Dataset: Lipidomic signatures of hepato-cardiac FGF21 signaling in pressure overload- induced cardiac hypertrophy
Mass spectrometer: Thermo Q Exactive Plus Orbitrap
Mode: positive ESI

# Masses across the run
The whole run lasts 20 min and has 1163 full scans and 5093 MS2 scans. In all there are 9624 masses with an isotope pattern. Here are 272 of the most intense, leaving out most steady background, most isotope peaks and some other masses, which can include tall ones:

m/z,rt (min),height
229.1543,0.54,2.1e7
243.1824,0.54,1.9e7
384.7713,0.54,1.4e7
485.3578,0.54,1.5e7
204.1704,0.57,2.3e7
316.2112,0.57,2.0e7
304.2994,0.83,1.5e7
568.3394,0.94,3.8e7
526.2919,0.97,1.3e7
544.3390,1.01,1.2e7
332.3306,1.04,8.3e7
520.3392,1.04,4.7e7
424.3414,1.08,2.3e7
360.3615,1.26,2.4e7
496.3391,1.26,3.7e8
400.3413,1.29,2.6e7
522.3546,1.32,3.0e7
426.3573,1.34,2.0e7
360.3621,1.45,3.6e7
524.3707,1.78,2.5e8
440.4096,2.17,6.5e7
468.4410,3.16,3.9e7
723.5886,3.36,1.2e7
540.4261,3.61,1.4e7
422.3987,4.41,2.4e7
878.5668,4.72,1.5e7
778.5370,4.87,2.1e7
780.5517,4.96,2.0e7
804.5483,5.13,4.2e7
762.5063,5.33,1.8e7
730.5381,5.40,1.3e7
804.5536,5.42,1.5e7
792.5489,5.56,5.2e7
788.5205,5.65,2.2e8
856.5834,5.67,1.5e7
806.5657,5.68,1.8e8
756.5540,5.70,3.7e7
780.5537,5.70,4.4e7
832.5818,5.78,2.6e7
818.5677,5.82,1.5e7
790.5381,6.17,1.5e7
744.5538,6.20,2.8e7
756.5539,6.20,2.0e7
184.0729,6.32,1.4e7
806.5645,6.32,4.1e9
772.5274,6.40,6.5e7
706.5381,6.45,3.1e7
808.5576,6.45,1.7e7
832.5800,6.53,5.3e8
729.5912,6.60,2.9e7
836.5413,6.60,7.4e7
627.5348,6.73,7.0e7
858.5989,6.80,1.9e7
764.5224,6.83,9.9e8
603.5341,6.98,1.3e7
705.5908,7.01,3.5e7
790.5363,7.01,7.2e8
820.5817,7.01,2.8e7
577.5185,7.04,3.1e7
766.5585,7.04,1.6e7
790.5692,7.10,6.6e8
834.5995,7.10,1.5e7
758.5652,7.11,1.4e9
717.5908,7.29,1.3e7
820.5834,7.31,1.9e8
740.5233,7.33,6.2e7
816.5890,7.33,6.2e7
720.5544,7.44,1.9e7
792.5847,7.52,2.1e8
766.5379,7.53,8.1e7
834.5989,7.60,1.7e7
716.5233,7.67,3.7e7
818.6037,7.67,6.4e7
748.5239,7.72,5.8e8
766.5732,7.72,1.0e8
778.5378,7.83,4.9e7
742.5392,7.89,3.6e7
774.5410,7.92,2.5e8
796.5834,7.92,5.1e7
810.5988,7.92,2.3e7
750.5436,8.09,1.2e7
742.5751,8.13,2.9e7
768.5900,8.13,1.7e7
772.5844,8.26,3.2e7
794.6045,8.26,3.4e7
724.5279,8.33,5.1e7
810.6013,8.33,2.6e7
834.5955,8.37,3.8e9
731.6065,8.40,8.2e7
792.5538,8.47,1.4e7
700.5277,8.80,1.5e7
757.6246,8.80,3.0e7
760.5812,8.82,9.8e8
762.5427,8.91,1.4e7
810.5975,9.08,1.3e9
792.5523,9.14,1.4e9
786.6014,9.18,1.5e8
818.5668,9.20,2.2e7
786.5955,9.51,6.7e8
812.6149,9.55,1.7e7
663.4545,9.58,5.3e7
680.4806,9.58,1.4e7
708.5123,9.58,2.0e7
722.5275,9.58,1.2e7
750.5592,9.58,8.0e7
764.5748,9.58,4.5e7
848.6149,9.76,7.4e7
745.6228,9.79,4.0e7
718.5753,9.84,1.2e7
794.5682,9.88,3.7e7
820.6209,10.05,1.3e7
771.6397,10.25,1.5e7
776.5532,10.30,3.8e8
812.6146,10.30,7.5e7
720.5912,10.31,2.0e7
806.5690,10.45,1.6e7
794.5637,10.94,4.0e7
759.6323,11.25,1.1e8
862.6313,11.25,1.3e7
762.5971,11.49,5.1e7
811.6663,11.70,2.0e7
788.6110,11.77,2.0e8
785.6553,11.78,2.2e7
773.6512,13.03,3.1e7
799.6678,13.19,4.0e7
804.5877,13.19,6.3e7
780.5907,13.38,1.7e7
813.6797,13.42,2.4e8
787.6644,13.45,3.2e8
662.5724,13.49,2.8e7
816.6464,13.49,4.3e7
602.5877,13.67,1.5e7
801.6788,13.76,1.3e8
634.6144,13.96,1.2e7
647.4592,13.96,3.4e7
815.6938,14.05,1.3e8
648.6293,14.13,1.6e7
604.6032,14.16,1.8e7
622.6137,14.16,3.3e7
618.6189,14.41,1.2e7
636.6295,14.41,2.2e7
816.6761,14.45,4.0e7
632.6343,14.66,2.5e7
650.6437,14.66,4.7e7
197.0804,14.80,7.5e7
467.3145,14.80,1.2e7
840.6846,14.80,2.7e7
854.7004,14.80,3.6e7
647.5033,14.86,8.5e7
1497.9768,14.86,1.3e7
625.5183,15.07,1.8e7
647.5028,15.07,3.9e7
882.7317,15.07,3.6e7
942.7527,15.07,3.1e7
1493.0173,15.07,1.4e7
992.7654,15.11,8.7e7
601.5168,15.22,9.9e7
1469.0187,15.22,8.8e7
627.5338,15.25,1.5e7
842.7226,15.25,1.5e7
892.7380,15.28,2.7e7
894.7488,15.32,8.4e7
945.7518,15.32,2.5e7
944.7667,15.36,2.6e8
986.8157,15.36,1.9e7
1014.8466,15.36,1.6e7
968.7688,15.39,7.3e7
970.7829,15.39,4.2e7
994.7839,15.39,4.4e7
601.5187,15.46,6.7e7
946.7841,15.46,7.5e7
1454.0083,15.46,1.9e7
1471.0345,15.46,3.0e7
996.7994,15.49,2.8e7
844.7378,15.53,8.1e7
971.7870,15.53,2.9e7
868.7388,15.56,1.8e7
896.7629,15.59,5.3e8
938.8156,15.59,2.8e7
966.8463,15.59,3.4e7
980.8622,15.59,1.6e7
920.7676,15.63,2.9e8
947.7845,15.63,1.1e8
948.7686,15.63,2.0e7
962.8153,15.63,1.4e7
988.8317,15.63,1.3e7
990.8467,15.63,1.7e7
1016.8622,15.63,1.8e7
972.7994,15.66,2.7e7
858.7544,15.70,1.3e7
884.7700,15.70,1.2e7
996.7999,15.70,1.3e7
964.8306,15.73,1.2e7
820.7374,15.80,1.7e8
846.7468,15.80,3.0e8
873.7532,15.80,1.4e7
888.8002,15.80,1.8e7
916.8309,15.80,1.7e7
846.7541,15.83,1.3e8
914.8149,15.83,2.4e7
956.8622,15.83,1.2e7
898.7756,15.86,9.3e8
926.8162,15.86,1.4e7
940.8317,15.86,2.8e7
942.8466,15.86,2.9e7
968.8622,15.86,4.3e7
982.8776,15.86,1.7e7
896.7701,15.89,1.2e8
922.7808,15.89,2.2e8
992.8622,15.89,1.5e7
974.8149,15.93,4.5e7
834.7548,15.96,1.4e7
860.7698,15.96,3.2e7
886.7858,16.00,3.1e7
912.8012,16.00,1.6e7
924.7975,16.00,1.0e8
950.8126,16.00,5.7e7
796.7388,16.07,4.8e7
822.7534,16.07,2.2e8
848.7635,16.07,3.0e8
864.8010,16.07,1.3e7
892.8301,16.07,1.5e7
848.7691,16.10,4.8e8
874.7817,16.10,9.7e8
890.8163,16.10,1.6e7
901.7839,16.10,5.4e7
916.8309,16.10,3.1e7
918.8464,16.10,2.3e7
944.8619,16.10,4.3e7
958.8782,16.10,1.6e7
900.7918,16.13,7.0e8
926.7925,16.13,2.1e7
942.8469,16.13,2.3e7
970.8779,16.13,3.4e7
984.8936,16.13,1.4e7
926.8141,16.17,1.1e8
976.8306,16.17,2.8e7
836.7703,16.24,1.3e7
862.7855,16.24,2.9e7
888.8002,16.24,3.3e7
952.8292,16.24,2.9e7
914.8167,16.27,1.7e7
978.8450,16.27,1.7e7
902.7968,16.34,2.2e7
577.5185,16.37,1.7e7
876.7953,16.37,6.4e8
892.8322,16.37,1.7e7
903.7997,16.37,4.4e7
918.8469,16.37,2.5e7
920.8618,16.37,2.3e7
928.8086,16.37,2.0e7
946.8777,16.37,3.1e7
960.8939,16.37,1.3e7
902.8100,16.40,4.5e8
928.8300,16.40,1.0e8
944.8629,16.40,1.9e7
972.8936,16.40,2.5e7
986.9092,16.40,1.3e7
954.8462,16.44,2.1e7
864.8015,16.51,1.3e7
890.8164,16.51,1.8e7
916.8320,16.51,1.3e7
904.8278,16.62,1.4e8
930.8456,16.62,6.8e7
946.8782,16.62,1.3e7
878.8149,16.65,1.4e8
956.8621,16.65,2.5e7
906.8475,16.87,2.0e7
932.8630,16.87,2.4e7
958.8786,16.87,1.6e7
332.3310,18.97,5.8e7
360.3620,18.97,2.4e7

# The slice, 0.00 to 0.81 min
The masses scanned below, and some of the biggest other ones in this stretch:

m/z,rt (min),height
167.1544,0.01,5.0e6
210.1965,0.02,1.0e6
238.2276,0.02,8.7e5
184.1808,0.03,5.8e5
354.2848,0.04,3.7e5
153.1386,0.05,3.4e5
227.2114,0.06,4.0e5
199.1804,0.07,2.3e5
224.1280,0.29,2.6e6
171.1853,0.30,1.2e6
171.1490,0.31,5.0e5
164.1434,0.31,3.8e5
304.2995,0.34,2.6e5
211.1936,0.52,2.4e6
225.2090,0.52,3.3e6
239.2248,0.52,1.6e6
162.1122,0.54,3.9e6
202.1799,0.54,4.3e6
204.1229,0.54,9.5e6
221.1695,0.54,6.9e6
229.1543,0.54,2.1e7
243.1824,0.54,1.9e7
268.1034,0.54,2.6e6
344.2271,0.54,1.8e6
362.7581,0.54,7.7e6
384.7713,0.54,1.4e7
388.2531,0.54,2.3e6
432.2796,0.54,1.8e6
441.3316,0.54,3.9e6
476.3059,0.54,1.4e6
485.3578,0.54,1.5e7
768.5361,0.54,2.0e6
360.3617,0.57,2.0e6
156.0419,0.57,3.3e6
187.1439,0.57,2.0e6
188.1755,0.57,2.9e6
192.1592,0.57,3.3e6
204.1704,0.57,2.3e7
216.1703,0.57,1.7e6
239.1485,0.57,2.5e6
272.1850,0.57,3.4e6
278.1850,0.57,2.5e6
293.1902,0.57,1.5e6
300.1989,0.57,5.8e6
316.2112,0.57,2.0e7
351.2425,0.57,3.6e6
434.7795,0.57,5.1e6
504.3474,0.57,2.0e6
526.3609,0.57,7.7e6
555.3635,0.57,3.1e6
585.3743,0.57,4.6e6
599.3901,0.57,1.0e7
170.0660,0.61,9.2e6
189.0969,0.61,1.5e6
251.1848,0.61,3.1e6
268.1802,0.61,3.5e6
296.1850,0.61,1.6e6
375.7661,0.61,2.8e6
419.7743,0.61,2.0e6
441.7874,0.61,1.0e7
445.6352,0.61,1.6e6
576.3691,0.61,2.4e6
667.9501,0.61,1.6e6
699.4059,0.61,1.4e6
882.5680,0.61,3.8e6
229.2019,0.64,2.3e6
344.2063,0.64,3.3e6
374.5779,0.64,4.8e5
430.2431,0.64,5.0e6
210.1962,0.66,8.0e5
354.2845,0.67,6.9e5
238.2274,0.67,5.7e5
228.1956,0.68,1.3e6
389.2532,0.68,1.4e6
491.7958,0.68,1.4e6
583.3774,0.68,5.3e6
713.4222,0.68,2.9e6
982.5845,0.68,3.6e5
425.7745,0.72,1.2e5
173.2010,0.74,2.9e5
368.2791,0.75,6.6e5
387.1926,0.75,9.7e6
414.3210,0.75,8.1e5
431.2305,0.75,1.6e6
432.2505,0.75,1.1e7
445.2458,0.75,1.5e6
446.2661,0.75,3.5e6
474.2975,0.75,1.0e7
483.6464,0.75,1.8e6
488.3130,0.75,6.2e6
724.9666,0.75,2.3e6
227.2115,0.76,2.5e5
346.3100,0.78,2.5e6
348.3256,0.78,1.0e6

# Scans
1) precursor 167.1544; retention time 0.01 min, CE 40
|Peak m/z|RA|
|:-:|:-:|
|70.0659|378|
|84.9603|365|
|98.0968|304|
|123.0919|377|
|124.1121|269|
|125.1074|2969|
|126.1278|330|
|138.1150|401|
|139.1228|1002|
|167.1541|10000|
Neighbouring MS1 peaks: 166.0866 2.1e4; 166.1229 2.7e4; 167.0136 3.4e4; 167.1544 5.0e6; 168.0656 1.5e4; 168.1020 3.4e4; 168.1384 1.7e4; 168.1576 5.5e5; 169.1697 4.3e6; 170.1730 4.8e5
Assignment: Ion formula C10H19N2+; adduct and structure open. (p = 0.99).
Peak assignments:
- 167.1541 = C10H19N2+ (precursor)
- 139.1228 = C8H15N2+ (loss of C2H4)
- 126.1278 = C8H16N+ (loss of C2H3N)
- 125.1074 = C7H13N2+ (loss of C3H6)
- 124.1121 = C8H14N+ (loss of C2H5N)
- 123.0919 = C7H11N2+ (loss of C3H8)
- 98.0968 = C6H12N+ (loss of C4H7N)
- 70.0659 = C4H8N+ (loss of C6H11N)

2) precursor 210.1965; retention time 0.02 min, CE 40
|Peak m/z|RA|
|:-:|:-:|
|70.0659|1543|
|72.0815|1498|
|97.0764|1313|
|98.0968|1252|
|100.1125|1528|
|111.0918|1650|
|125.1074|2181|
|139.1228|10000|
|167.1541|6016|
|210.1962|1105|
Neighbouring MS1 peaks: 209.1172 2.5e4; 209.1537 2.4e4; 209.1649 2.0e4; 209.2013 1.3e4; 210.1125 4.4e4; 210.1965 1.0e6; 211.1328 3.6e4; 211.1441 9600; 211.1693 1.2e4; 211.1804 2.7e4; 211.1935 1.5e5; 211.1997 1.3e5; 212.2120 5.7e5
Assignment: Ion formula C12H24N3+; adduct and structure open. (p = 0.98).
Peak assignments:
- 210.1962 = C12H24N3+ (precursor)
- 167.1541 = C10H19N2+ (loss of C2H5N)
- 139.1228 = C8H15N2+ (loss of C4H9N)
- 125.1074 = C7H13N2+ (loss of C5H11N)
- 111.0918 = C6H11N2+ (loss of C6H13N)
- 100.1125 = C6H14N+
- 98.0968 = C6H12N+
- 97.0764 = C5H9N2+
- 72.0815 = C4H10N+
- 70.0659 = C4H8N+

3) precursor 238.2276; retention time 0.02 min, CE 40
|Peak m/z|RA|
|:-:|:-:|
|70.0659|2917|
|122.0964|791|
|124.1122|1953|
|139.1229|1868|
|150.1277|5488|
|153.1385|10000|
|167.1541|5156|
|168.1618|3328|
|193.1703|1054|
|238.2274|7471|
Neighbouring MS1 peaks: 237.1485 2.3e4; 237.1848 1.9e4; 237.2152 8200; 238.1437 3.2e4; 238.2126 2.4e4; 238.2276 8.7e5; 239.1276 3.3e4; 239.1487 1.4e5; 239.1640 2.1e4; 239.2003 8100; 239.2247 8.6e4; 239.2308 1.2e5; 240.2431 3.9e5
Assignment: Ion formula C14H28N3+; adduct and structure open. (p = 0.95).
Peak assignments:
- 238.2274 = C14H28N3+ (precursor)
- 193.1703 = C12H21N2+ (loss of C2H7N)
- 167.1541 = C10H19N2+ (loss of C4H9N)
- 153.1385 = C9H17N2+ (loss of C5H11N)
- 150.1277 = C10H16N+ (loss of C4H12N2)
- 139.1229 = C8H15N2+ (loss of C6H13N)
- 124.1122 = C8H14N+
- 122.0964 = C8H12N+
- 70.0659 = C4H8N+

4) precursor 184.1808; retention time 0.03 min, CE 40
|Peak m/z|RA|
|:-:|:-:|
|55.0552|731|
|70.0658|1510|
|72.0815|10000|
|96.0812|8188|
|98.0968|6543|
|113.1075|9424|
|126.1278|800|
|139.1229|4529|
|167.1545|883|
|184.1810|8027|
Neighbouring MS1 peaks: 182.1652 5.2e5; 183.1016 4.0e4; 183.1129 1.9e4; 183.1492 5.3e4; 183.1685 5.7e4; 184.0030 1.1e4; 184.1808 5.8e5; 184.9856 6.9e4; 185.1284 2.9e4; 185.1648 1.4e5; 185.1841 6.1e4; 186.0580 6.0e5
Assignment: Ion formula C10H22N3+; adduct and structure open. (p = 0.99).
Chance of each structure for C10H21N3 [M+H]+:
- N'-(3,4,5,6-tetrahydro-2H-azepin-7-yl)butane-1,4-diamine, NCCCCNC1=NCCCCC1, p=21%
- not listed, p=79%
Peak assignments:
- 184.1810 = C10H22N3+ (precursor)
- 167.1545 = C10H19N2+ (loss of NH3)
- 139.1229 = C8H15N2+ (loss of C2H7N)
- 126.1278 = C8H16N+ (loss of C2H6N2)
- 113.1075 = C6H13N2+ (loss of C4H9N)
- 98.0968 = C6H12N+ (loss of C4H10N2)
- 96.0812 = C6H10N+ (loss of C4H12N2)
- 72.0815 = C4H10N+
- 70.0658 = C4H8N+
- 55.0552 = C4H7+

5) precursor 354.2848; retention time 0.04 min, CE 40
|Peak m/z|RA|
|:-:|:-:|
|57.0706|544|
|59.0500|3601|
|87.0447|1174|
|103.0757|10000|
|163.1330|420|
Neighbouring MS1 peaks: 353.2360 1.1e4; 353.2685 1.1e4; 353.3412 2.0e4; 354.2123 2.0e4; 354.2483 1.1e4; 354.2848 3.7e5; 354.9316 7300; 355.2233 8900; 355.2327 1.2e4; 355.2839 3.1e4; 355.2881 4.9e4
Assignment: Ion C17H40NO6+, likely [M+NH4]+ of C17H36O6; structure open. (p = 0.94).
Chance of each structure for C17H36O6 [M+NH4]+:
- CCCCOCCOCCOCOCCOCCOCCCC, p=28%
- not listed, p=72%
Peak assignments:
- 163.1330 = C8H19O3+
- 103.0757 = C5H11O2+
- 87.0447 = C4H7O2+
- 59.0500 = C3H7O+
- 57.0706 = C4H9+

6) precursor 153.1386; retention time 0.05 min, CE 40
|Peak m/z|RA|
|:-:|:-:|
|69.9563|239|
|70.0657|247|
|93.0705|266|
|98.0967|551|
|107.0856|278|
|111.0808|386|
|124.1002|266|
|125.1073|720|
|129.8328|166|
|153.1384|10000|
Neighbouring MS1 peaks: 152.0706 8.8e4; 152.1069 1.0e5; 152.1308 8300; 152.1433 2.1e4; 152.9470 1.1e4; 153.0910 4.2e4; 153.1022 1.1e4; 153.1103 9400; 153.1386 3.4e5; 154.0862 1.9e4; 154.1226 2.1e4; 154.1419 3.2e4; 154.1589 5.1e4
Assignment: Ion formula C9H17N2+; adduct and structure open. (p = 0.99).
Peak assignments:
- 153.1384 = C9H17N2+ (precursor)
- 125.1073 = C7H13N2+ (loss of C2H4)
- 107.0856 = C8H11+ (loss of CH6N2)
- 98.0967 = C6H12N+ (loss of C3H5N)
- 93.0705 = C7H9+ (loss of C2H8N2)
- 70.0657 = C4H8N+ (loss of C5H9N)

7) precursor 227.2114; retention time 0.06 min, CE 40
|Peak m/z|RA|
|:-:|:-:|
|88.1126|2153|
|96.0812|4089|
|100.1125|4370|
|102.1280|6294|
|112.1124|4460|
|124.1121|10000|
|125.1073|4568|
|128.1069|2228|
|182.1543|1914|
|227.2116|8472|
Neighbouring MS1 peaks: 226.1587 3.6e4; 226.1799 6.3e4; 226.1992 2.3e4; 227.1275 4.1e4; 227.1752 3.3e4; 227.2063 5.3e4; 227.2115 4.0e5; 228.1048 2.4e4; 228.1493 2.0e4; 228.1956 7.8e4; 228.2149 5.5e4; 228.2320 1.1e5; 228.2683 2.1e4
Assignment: Ion C13H27N2O+, likely [M+H]+ of C13H26N2O; structure open. (p = 0.71).
Peak assignments:
- 227.2116 = C13H27N2O+ (precursor)
- 182.1543 = C11H20NO+ (loss of C2H7N)
- 128.1069 = C7H14NO+ (loss of C6H13N)
- 125.1073 = C7H13N2+
- 124.1121 = C8H14N+
- 112.1124 = C7H14N+
- 102.1280 = C6H16N+
- 100.1125 = C6H14N+
- 96.0812 = C6H10N+
- 88.1126 = C5H14N+

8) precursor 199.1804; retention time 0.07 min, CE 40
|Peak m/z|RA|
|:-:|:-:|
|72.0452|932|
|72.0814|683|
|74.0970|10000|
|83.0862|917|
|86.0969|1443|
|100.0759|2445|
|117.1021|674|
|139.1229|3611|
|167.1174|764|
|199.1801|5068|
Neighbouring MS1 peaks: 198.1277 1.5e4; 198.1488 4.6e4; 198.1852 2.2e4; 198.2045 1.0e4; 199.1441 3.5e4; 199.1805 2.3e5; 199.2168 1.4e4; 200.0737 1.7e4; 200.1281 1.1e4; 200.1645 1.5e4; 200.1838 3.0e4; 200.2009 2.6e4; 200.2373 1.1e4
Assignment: Ion C11H23N2O+, likely [M+H]+ of C11H22N2O; structure open. (p = 0.89).
Chance of each structure for C11H22N2O [M+H]+:
- 3-cyclohexyl-1,1-diethylurea, CCN(CC)C(=O)NC1CCCCC1, p=20%
- not listed, p=80%
Peak assignments:
- 199.1801 = C11H23N2O+ (precursor)
- 139.1229 = C8H15N2+ (loss of C3H8O)
- 117.1021 = C5H13N2O+ (loss of C6H10)
- 100.0759 = C5H10NO+ (loss of C6H13N)
- 86.0969 = C5H12N+
- 83.0862 = C6H11+
- 74.0970 = C4H12N+
- 72.0814 = C4H10N+
- 72.0452 = C3H6NO+

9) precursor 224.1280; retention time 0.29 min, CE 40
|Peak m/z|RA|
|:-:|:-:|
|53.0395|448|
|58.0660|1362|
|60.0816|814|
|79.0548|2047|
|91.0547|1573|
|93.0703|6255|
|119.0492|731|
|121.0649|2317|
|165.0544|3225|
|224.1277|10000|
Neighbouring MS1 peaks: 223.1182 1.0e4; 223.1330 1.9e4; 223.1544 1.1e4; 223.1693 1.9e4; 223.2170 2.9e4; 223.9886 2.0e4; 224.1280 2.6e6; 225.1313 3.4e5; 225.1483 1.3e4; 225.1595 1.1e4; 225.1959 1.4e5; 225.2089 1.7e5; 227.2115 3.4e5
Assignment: Ion formula C12H18NO3+; adduct and structure open. (p = 1.00).
Chance of each structure for C12H18NO3 [M]+:
- tyrosine betaine, C[N+](C)(C)C(Cc1ccc(O)cc1)C(=O)O, p=10%
- C[N+](C)(C)CC(OC(=O)O)c1ccccc1 (in silico), p=5%
- not listed, p=85%
Peak assignments:
- 224.1277 = C12H18NO3+ (precursor)
- 165.0544 = C9H9O3+ (loss of C3H9N)
- 121.0649 = C8H9O+
- 119.0492 = C8H7O+
- 93.0703 = C7H9+
- 91.0547 = C7H7+
- 79.0548 = C6H7+
- 60.0816 = C3H10N+
- 58.0660 = C3H8N+
- 53.0395 = C4H5+

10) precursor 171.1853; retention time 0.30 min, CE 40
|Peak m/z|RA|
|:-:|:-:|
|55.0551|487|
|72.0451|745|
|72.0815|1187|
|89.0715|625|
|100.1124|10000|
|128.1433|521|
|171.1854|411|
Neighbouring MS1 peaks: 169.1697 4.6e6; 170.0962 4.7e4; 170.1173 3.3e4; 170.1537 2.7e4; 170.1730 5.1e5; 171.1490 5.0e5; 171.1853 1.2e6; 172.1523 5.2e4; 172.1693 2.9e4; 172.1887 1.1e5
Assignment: Ion C10H23N2+, likely [M+H]+ of C10H22N2; structure open. (p = 0.89).
Peak assignments:
- 171.1854 = C10H23N2+ (precursor)
- 128.1433 = C8H18N+ (loss of C2H5N)
- 100.1124 = C6H14N+ (loss of C4H9N)
- 72.0815 = C4H10N+ (loss of C6H13N)
- 55.0551 = C4H7+

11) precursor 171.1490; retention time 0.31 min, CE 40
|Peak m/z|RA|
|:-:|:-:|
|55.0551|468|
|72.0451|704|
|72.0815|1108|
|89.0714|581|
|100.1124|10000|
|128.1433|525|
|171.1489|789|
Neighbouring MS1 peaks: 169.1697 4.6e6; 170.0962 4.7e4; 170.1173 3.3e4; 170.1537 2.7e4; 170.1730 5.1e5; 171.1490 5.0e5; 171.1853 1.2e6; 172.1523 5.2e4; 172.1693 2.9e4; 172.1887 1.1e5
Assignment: Ion C9H19N2O+, likely [M+H]+ of C9H18N2O; structure open. (p = 0.92).
Chance of each structure for C9H18N2O [M+H]+:
- 3-amino-N-cyclohexylpropanamide, NCCC(=O)NC1CCCCC1, p=4%
- 1-Cyclohexyl-3-ethylurea, CCNC(=O)NC1CCCCC1, p=4%
- 2-amino-N-cyclohexylpropanamide, CC(N)C(=O)NC1CCCCC1, p=3%
- not listed, p=89%
Peak assignments:
- 171.1489 = C9H19N2O+ (precursor)
- 128.1433 = C8H18N+ (loss of HNCO)
- 100.1124 = C6H14N+ (loss of C3H5NO)
- 89.0714 = C3H9N2O+ (loss of C6H10)
- 72.0815 = C4H10N+ (loss of C5H9NO)
- 72.0451 = C3H6NO+ (loss of C6H13N)
- 55.0551 = C4H7+

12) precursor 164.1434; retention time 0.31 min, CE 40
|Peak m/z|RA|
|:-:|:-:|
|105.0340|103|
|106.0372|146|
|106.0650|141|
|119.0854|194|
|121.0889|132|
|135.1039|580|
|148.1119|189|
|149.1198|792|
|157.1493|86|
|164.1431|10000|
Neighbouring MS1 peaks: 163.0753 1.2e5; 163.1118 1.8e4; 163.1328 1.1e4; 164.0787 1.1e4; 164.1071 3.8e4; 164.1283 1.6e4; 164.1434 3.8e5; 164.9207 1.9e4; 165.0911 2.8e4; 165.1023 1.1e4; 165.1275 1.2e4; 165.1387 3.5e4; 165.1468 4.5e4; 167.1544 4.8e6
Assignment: Ion C11H18N+, likely [M+H]+ of C11H17N; structure open. (p = 0.93).
Peak assignments:
- 164.1431 = C11H18N+ (precursor)
- 149.1198 = C10H15N+•
- 148.1119 = C10H14N+ (loss of CH4)
- 135.1039 = C9H13N+•
- 121.0889 = C8H11N+•
- 119.0854 = C9H11+ (loss of C2H7N)
- 106.0650 = C7H8N+ (loss of C4H10)

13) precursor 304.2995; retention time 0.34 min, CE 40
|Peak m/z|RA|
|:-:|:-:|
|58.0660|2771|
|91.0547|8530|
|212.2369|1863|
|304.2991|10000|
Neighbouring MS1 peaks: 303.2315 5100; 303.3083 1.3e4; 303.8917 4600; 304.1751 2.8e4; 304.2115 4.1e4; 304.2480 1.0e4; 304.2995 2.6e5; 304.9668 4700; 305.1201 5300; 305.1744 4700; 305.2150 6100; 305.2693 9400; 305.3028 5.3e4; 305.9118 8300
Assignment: [M]+ of C21H38N: Benzododecinium, CCCCCCCCCCCC[N+](C)(C)Cc1ccccc1, or an isomer much like it. (p = 0.95).
Peak assignments:
- 304.2991 = C21H38N+ (precursor)
- 212.2369 = C14H30N+ (loss of C7H8)
- 91.0547 = C7H7+
- 58.0660 = C3H8N+

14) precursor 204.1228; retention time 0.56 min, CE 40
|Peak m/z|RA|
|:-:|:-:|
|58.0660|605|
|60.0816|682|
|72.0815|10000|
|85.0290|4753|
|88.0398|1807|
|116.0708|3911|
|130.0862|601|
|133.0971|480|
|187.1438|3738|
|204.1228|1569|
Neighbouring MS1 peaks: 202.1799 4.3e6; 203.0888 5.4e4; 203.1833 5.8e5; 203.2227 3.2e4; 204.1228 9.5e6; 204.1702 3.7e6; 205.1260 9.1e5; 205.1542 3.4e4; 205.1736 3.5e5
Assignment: Ion formula C9H18NO4+; adduct and structure open. (p = 0.99).
Peak assignments:
- 204.1228 = C9H18NO4+ (precursor)
- 130.0862 = C6H12NO2+ (loss of C3H6O2)
- 116.0708 = C5H10NO2+ (loss of C4H8O2)
- 88.0398 = C3H6NO2+
- 85.0290 = C4H5O2+
- 72.0815 = C4H10N+
- 60.0816 = C3H10N+
- 58.0660 = C3H8N+

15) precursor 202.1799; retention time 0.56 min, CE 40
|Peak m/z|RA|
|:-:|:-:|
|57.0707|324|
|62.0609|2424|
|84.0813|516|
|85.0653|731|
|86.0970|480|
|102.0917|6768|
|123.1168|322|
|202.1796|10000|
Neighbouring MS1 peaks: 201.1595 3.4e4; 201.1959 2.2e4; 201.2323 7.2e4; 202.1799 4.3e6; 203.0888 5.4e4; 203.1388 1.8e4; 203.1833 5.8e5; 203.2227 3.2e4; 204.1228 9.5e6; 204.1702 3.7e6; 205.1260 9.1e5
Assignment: Putatively 4-Hydroxy-1-(2-hydroxyethyl)-2,2,6,6-tetramethylpiperidine (C11H23NO2, [M+H]+): CC1(C)CC(O)CC(C)(C)N1CCO.
Peak assignments:
- 202.1796 = C11H24NO2+ (precursor)
- 123.1168 = C9H15+
- 102.0917 = C5H12NO+
- 85.0653 = C5H9O+
- 84.0813 = C5H10N+ tetrahydropyridinium (piperidine type)
- 62.0609 = C2H8NO+
- 57.0707 = C4H9+

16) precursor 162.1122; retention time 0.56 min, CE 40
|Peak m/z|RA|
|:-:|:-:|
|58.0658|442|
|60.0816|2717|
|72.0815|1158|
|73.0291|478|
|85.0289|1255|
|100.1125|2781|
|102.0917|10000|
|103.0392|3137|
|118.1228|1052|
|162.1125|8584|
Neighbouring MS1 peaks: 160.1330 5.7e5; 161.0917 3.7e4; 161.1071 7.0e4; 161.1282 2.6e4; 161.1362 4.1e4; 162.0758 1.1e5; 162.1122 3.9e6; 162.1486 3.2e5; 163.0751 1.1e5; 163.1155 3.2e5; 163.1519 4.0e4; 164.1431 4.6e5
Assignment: Ion formula C7H16NO3+; adduct and structure open. (p = 1.00).
Peak assignments:
- 162.1125 = C7H16NO3+ (precursor)
- 118.1228 = C6H16NO+ (loss of CO2)
- 103.0392 = C4H7O3+ (loss of C3H9N)
- 102.0917 = C5H12NO+ (loss of C2H4O2)
- 100.1125 = C6H14N+ (loss of CH2O3)
- 85.0289 = C4H5O2+
- 73.0291 = C3H5O2+ (loss of C4H11NO)
- 72.0815 = C4H10N+ (loss of C3H6O3)
- 60.0816 = C3H10N+
- 58.0658 = C3H8N+

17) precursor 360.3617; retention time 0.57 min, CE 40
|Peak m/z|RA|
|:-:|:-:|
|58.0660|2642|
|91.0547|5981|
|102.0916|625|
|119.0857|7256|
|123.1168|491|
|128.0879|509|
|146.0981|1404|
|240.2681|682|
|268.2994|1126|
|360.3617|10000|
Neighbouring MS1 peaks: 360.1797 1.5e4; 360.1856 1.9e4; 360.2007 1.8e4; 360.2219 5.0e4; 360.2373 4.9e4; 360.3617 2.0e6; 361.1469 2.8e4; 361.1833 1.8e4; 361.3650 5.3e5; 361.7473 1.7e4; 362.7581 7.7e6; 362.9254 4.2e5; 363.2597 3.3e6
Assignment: Ion C25H46N+, likely [M]+ of C25H46N; structure open. (p = 0.96).
Chance of each structure for C25H46N [M]+:
- (4-ethylphenyl)methyl-dimethyl-tetradecylazanium, CCCCCCCCCCCCCC[N+](C)(C)Cc1ccc(CC)cc1, p=49%
- Cetalkonium, CCCCCCCCCCCCCCCC[N+](C)(C)Cc1ccccc1, p=13%
- not listed, p=38%
Peak assignments:
- 360.3617 = C25H46N+ (precursor)
- 268.2994 = C18H38N+ (loss of C7H8)
- 240.2681 = C16H34N+
- 123.1168 = C9H15+
- 119.0857 = C9H11+
- 91.0547 = C7H7+
- 58.0660 = C3H8N+

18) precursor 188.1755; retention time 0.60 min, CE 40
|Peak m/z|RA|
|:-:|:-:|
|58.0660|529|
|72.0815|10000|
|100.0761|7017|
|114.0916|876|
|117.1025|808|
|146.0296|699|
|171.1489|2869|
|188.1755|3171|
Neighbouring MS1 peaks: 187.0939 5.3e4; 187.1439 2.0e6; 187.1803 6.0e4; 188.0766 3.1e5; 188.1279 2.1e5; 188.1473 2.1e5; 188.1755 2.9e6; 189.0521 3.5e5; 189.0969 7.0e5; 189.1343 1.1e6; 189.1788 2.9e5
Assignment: Putatively N1-Acetylspermidine (C9H21N3O, [M+H]+): CC(=O)NCCCNCCCCN Stereochemistry is not determined.
Peak assignments:
- 188.1755 = C9H22N3O+ (precursor)
- 171.1489 = C9H19N2O+ (loss of NH3)
- 117.1025 = C5H13N2O+ (loss of C4H9N)
- 114.0916 = C6H12NO+ (loss of C3H10N2)
- 100.0761 = C5H10NO+ (loss of C4H12N2)
- 72.0815 = C4H10N+
- 58.0660 = C3H8N+

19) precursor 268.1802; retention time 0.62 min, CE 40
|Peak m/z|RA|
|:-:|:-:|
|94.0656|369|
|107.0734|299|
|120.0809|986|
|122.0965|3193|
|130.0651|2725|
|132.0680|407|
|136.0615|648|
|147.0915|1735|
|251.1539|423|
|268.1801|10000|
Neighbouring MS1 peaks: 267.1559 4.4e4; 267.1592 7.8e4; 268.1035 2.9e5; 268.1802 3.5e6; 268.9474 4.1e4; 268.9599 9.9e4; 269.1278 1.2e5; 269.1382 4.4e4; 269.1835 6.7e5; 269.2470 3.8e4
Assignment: Ion C17H22N3+, likely [M+H]+ of C17H21N3; structure open. (p = 0.95).
Peak assignments:
- 268.1801 = C17H22N3+ (precursor)
- 251.1539 = C17H19N2+ (loss of NH3)
- 147.0915 = C9H11N2+
- 130.0651 = C9H8N+
- 122.0965 = C8H12N+
- 120.0809 = C8H10N+
- 94.0656 = C6H8N+

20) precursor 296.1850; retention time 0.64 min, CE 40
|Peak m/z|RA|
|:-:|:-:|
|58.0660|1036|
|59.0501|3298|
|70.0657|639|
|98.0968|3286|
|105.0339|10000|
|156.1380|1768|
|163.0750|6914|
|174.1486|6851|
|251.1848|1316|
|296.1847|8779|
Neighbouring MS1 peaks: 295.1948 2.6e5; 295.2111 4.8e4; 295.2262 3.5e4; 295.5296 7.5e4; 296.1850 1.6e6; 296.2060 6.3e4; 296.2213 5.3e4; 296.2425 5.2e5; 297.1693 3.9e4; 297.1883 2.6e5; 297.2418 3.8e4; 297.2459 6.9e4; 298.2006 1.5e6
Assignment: Formula only (level 4): ion C16H26NO4+; adduct uncertain.
Peak assignments:
- 296.1847 = C16H26NO4+ (precursor)
- 174.1486 = C9H20NO2+
- 163.0750 = C10H11O2+
- 156.1380 = C9H18NO+
- 105.0339 = C7H5O+
- 98.0968 = C6H12N+
- 70.0657 = C4H8N+
- 59.0501 = C3H7O+
- 58.0660 = C3H8N+

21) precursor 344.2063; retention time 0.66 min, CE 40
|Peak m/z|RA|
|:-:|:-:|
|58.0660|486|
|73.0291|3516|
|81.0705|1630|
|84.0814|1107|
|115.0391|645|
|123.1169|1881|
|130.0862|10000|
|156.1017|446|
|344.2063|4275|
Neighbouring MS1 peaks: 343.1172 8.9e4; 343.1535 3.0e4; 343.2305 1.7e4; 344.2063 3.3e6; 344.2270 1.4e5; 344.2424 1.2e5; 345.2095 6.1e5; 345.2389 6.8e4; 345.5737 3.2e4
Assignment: Ion formula C17H30NO6+; adduct and structure open. (p = 0.97).
Peak assignments:
- 344.2063 = C17H30NO6+ (precursor)
- 156.1017 = C8H14NO2+
- 130.0862 = C6H12NO2+
- 123.1169 = C9H15+
- 115.0391 = C5H7O3+
- 84.0814 = C5H10N+
- 81.0705 = C6H9+
- 73.0291 = C3H5O2+
- 58.0660 = C3H8N+

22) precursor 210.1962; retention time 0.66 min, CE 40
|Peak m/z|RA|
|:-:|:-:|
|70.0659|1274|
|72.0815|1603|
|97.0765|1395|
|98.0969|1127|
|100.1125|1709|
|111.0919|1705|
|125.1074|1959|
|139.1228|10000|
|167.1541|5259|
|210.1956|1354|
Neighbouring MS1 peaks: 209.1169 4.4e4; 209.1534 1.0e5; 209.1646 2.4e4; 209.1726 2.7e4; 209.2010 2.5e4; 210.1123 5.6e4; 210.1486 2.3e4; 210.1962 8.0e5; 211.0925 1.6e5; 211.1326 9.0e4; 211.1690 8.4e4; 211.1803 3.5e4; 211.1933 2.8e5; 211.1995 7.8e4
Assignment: Ion formula C12H24N3+; adduct and structure open. (p = 0.98).
Peak assignments:
- 210.1956 = C12H24N3+ (precursor)
- 167.1541 = C10H19N2+ (loss of C2H5N)
- 139.1228 = C8H15N2+ (loss of C4H9N)
- 125.1074 = C7H13N2+ (loss of C5H11N)
- 111.0919 = C6H11N2+ (loss of C6H13N)
- 100.1125 = C6H14N+
- 98.0969 = C6H12N+
- 97.0765 = C5H9N2+
- 72.0815 = C4H10N+
- 70.0659 = C4H8N+

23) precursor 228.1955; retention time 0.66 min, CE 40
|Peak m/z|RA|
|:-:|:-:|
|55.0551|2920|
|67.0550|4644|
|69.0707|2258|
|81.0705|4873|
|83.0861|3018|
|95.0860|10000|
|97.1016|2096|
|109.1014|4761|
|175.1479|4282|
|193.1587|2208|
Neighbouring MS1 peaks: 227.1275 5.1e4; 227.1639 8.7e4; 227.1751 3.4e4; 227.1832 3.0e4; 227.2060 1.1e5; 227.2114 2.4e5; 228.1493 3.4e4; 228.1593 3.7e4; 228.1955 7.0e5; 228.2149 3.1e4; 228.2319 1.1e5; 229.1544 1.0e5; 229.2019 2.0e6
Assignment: Ion formula C13H26NO2+; adduct and structure open. (p = 1.00).
Peak assignments:
- 193.1587 = C13H21O+ (loss of H2O + NH3)
- 175.1479 = C13H19+ (loss of 2 H2O + NH3)
- 109.1014 = C8H13+
- 97.1016 = C7H13+
- 95.0860 = C7H11+
- 83.0861 = C6H11+
- 81.0705 = C6H9+
- 69.0707 = C5H9+
- 67.0550 = C5H7+
- 55.0551 = C4H7+

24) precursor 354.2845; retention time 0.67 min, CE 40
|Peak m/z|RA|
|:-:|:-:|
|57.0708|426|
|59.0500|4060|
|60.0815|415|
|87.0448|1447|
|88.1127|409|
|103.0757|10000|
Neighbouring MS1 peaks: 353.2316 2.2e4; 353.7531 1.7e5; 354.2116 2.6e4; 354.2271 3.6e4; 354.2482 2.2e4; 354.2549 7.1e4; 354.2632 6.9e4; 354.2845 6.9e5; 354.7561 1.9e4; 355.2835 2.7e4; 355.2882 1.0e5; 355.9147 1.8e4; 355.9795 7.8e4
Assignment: Ion C17H40NO6+, likely [M+NH4]+ of C17H36O6; structure open. (p = 0.93). Likely class: Organooxygen compounds.
Chance of each structure for C17H36O6 [M+NH4]+:
- CCCCOCCOCCOCOCCOCCOCCCC, p=28%
- not listed, p=72%
Peak assignments:
- 103.0757 = C5H11O2+
- 87.0448 = C4H7O2+
- 59.0500 = C3H7O+
- 57.0708 = C4H9+

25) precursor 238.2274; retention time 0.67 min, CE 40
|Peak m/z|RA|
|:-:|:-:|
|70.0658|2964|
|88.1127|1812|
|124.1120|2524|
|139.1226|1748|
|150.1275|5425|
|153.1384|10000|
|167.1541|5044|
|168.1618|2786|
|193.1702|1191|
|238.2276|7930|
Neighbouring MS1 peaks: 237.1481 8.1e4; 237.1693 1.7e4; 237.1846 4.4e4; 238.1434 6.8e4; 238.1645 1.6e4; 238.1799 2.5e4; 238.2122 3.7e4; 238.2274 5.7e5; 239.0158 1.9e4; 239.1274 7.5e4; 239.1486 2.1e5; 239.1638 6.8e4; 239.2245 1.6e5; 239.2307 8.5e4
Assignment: Ion formula C14H28N3+; adduct and structure open. (p = 0.95).
Peak assignments:
- 238.2276 = C14H28N3+ (precursor)
- 193.1702 = C12H21N2+ (loss of C2H7N)
- 167.1541 = C10H19N2+ (loss of C4H9N)
- 153.1384 = C9H17N2+ (loss of C5H11N)
- 150.1275 = C10H16N+ (loss of C4H12N2)
- 139.1226 = C8H15N2+ (loss of C6H13N)
- 124.1120 = C8H14N+
- 88.1127 = C5H14N+
- 70.0658 = C4H8N+

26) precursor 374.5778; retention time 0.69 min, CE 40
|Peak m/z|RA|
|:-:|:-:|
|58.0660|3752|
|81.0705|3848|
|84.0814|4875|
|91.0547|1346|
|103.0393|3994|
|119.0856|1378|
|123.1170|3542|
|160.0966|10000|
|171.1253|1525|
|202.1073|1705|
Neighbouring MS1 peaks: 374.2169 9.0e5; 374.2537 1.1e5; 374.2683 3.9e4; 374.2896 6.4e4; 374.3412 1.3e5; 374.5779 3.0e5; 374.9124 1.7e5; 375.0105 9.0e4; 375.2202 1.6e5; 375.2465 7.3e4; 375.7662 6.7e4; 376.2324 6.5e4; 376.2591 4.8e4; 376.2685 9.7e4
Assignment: By mass alone: 123.1170 C9H15+, 119.0856 C9H11+, 103.0393 C4H7O3+, 91.0547 C7H7+, 84.0814 C5H10N+, 81.0705 C6H9+, 58.0660 C3H8N+. No formula scored well. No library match. The spectrum may be mixed.

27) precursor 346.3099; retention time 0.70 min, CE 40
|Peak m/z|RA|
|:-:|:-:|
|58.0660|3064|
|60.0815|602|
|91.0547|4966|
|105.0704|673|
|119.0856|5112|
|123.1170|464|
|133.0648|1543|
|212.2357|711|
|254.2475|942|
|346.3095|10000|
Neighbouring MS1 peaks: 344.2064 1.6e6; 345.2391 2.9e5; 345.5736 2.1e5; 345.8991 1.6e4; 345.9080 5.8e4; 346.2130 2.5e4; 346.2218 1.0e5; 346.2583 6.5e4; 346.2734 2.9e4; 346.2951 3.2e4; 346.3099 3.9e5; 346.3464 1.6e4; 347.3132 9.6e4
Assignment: Ion formula C23H40NO+; adduct and structure open. (p = 0.98).
Peak assignments:
- 346.3095 = C23H40NO+ (precursor)
- 254.2475 = C16H32NO+ (loss of C7H8)
- 133.0648 = C9H9O+
- 123.1170 = C9H15+
- 119.0856 = C9H11+
- 105.0704 = C8H9+
- 91.0547 = C7H7+
- 60.0815 = C3H10N+
- 58.0660 = C3H8N+

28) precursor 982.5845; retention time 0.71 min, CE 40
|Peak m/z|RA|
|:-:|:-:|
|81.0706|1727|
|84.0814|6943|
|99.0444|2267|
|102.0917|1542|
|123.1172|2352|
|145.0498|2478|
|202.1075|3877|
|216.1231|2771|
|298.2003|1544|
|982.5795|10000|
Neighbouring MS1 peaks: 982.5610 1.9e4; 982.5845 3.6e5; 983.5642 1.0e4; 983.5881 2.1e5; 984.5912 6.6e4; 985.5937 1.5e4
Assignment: By mass alone: 123.1172 C9H15+, 84.0814 C5H10N+, 81.0706 C6H9+. No formula scored well. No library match.

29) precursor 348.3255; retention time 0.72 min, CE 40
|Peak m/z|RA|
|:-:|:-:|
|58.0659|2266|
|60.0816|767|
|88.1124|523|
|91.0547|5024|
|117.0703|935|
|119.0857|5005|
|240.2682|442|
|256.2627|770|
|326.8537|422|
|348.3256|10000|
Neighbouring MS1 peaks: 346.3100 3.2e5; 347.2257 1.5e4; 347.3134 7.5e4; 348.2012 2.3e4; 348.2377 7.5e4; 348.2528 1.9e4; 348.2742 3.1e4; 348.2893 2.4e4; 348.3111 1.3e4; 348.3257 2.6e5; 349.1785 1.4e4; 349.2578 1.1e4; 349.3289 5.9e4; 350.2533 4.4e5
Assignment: Ion formula C23H42NO+; adduct and structure open. (p = 0.99).
Peak assignments:
- 348.3256 = C23H42NO+ (precursor)
- 240.2682 = C16H34N+
- 119.0857 = C9H11+
- 117.0703 = C9H9+
- 91.0547 = C7H7+
- 88.1124 = C5H14N+
- 60.0816 = C3H10N+
- 58.0659 = C3H8N+

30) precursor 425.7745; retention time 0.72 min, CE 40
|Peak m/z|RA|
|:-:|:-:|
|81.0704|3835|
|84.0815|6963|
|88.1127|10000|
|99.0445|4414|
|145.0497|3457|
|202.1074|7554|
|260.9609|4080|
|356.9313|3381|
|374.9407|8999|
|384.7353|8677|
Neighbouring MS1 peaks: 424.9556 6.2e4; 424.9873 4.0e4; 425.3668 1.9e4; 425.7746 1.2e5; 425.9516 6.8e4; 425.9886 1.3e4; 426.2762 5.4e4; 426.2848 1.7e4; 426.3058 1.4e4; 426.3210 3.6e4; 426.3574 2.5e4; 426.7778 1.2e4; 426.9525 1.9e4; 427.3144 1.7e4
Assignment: By mass alone: 99.0445 C5H7O2+, 88.1127 C5H14N+, 84.0815 C5H10N+, 81.0704 C6H9+. No formula scored well. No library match. The spectrum may be mixed.

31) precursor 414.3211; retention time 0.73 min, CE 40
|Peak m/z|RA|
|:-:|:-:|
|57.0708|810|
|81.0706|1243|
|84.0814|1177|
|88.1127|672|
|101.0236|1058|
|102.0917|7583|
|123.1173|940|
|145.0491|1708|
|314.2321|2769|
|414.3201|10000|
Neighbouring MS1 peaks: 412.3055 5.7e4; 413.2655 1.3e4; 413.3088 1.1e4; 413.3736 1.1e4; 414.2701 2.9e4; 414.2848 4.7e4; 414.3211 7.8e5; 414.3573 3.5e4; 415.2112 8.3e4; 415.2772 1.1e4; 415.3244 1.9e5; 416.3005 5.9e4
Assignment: Best ion formula, uncertain: C23H44NO5+. (p = 0.50).
Peak assignments:
- 414.3201 = C23H44NO5+ (precursor)
- 314.2321 = C17H32NO4+
- 145.0491 = C6H9O4+
- 123.1173 = C9H15+
- 102.0917 = C5H12NO+
- 101.0236 = C4H5O3+
- 88.1127 = C5H14N+
- 84.0814 = C5H10N+
- 81.0706 = C6H9+
- 57.0708 = C4H9+

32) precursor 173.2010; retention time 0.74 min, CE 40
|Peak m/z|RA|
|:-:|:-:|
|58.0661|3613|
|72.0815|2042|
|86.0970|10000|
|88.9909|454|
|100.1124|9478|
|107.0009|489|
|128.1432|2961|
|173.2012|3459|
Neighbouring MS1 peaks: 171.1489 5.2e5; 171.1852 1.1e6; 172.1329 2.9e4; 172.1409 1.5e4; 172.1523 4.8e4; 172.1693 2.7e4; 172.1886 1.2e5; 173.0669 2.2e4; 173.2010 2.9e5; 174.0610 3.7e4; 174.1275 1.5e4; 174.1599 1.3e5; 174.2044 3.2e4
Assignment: Ion C10H25N2+, likely [M+H]+ of C10H24N2; structure open. (p = 0.97).
Chance of each structure for C10H24N2 [M+H]+:
- 1-N,1-N,3-N-triethylbutane-1,3-diamine, CCNC(C)CCN(CC)CC, p=14%
- not listed, p=86%
Peak assignments:
- 173.2012 = C10H25N2+ (precursor)
- 128.1432 = C8H18N+ (loss of C2H7N)
- 100.1124 = C6H14N+ (loss of C4H11N)
- 86.0970 = C5H12N+ (loss of C5H13N)
- 72.0815 = C4H10N+
- 58.0661 = C3H8N+

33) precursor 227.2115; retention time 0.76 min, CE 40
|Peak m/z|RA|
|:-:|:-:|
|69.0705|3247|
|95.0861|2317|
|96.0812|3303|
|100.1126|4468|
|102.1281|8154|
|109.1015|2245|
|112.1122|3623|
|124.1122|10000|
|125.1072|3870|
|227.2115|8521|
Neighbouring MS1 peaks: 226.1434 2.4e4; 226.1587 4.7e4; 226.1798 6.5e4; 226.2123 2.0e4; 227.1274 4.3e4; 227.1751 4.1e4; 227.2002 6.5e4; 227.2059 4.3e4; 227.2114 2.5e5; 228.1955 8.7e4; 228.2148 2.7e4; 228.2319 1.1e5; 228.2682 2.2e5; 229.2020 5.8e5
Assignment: Ion C13H27N2O+, likely [M+H]+ of C13H26N2O; structure open. (p = 0.70).
Peak assignments:
- 227.2115 = C13H27N2O+ (precursor)
- 125.1072 = C7H13N2+
- 124.1122 = C8H14N+
- 112.1122 = C7H14N+
- 109.1015 = C8H13+
- 102.1281 = C6H16N+
- 100.1126 = C6H14N+
- 96.0812 = C6H10N+
- 95.0861 = C7H11+
- 69.0705 = C5H9+

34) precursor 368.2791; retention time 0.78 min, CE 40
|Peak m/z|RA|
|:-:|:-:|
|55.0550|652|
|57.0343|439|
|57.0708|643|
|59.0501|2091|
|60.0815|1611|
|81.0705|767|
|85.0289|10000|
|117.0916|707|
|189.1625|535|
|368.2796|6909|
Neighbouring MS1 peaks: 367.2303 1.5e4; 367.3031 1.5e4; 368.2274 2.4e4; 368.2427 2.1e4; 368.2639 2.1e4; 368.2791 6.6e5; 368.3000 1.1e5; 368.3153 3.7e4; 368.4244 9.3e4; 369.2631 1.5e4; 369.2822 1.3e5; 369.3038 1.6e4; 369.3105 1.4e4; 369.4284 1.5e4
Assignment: Ion formula C21H38NO4+; adduct and structure open. (p = 1.00).
Peak assignments:
- 368.2796 = C21H38NO4+ (precursor)
- 117.0916 = C6H13O2+
- 85.0289 = C4H5O2+
- 81.0705 = C6H9+
- 60.0815 = C3H10N+
- 59.0501 = C3H7O+
- 57.0708 = C4H9+
- 57.0343 = C3H5O+
- 55.0550 = C4H7+

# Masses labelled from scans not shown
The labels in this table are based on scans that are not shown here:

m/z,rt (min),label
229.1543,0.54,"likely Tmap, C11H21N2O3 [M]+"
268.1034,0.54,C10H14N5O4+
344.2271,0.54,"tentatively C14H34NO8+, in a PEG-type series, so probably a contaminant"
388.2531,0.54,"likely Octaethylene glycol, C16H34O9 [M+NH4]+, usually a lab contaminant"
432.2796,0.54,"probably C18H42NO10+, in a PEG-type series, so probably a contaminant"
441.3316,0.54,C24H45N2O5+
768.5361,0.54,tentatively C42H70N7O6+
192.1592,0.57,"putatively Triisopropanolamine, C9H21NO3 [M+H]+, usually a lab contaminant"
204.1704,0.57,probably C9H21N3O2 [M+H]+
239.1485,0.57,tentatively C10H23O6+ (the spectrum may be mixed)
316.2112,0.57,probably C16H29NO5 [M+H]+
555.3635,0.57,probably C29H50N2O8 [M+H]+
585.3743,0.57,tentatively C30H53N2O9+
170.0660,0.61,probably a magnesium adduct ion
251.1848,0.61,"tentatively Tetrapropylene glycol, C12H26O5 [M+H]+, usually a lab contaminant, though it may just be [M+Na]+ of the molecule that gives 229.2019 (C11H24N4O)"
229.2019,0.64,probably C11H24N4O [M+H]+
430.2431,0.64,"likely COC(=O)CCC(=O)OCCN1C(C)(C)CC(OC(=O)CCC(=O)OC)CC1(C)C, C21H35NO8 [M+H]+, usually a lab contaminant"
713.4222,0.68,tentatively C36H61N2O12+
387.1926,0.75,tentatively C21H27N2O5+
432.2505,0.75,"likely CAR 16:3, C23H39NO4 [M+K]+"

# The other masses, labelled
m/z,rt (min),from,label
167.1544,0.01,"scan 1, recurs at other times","C10H19N2+ (perhaps background, or a peak's tail)"
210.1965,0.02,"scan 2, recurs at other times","C12H24N3+ (perhaps background, or a peak's tail)"
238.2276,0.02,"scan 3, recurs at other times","C14H28N3+ (perhaps background, or a peak's tail)"
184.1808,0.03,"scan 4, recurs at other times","C10H22N3+ (perhaps background, or a peak's tail)"
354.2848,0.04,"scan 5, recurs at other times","probably C17H36O6 [M+NH4]+ (perhaps background, or a peak's tail)"
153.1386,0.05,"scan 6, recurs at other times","C9H17N2+ (perhaps background, or a peak's tail)"
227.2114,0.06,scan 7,probably C13H26N2O [M+H]+
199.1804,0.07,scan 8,probably C11H22N2O [M+H]+
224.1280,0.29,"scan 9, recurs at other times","C12H18NO3+ (perhaps background, or a peak's tail)"
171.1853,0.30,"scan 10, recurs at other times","probably C10H22N2 [M+H]+ (perhaps background, or a peak's tail)"
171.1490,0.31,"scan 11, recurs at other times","probably C9H18N2O [M+H]+ (perhaps background, or a peak's tail)"
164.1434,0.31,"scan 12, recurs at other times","probably C11H17N [M+H]+ (perhaps background, or a peak's tail)"
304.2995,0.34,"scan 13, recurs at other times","Benzododecinium or an isomer, C21H38N [M]+, usually a lab contaminant (perhaps background, or a peak's tail)"
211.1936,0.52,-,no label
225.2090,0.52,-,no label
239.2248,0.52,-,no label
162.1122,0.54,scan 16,C7H16NO3+
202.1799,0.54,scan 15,"putatively 4-Hydroxy-1-(2-hydroxyethyl)-2,2,6,6-tetramethylpiperidine, C11H23NO2 [M+H]+, usually a lab contaminant"
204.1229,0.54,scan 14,C9H18NO4+
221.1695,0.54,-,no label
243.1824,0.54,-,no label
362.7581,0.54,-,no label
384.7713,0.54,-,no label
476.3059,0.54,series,"likely a PEG-type polymer or detergent, in a series with steps of C2H4O"
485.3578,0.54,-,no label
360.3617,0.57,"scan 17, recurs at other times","probably C25H46N [M]+ (perhaps background, or a peak's tail)"
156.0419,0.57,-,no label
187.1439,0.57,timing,probably [M+H-NH3]+ of the molecule that gives 204.1704 (C9H21N3O2)
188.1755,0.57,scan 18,"putatively N1-Acetylspermidine, C9H21N3O [M+H]+"
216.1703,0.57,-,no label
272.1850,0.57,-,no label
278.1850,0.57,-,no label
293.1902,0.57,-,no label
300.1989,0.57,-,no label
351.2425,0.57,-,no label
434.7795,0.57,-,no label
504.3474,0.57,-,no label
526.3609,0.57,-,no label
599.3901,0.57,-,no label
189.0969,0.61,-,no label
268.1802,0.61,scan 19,probably C17H21N3 [M+H]+
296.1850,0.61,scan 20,C16H26NO4+
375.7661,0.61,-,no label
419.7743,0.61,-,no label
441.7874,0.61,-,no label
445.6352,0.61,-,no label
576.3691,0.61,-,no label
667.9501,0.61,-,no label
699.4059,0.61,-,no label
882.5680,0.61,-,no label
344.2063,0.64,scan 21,C17H30NO6+
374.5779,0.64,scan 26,no label
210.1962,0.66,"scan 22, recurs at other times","C12H24N3+ (perhaps background, or a peak's tail)"
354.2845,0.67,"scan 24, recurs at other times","probably C17H36O6 [M+NH4]+ (perhaps background, or a peak's tail)"
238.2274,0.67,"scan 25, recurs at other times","C14H28N3+ (perhaps background, or a peak's tail)"
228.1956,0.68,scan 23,C13H26NO2+
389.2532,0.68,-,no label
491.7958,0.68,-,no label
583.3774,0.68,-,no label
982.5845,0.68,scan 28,no label
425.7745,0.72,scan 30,no label
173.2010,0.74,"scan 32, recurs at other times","probably C10H24N2 [M+H]+ (perhaps background, or a peak's tail)"
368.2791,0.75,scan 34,C21H38NO4+
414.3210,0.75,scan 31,tentatively C23H44NO5+
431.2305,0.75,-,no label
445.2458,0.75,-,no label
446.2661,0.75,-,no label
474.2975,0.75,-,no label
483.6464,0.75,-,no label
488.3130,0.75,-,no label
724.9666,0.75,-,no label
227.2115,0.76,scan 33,probably C13H26N2O [M+H]+
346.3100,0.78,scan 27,C23H40NO+
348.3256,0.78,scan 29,C23H42NO+

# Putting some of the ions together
- At 0.57 min, 2 masses probably come from one molecule, C9H21N3O2: 204.1704 [M+H]+ and 187.1439 [M+H-NH3]+.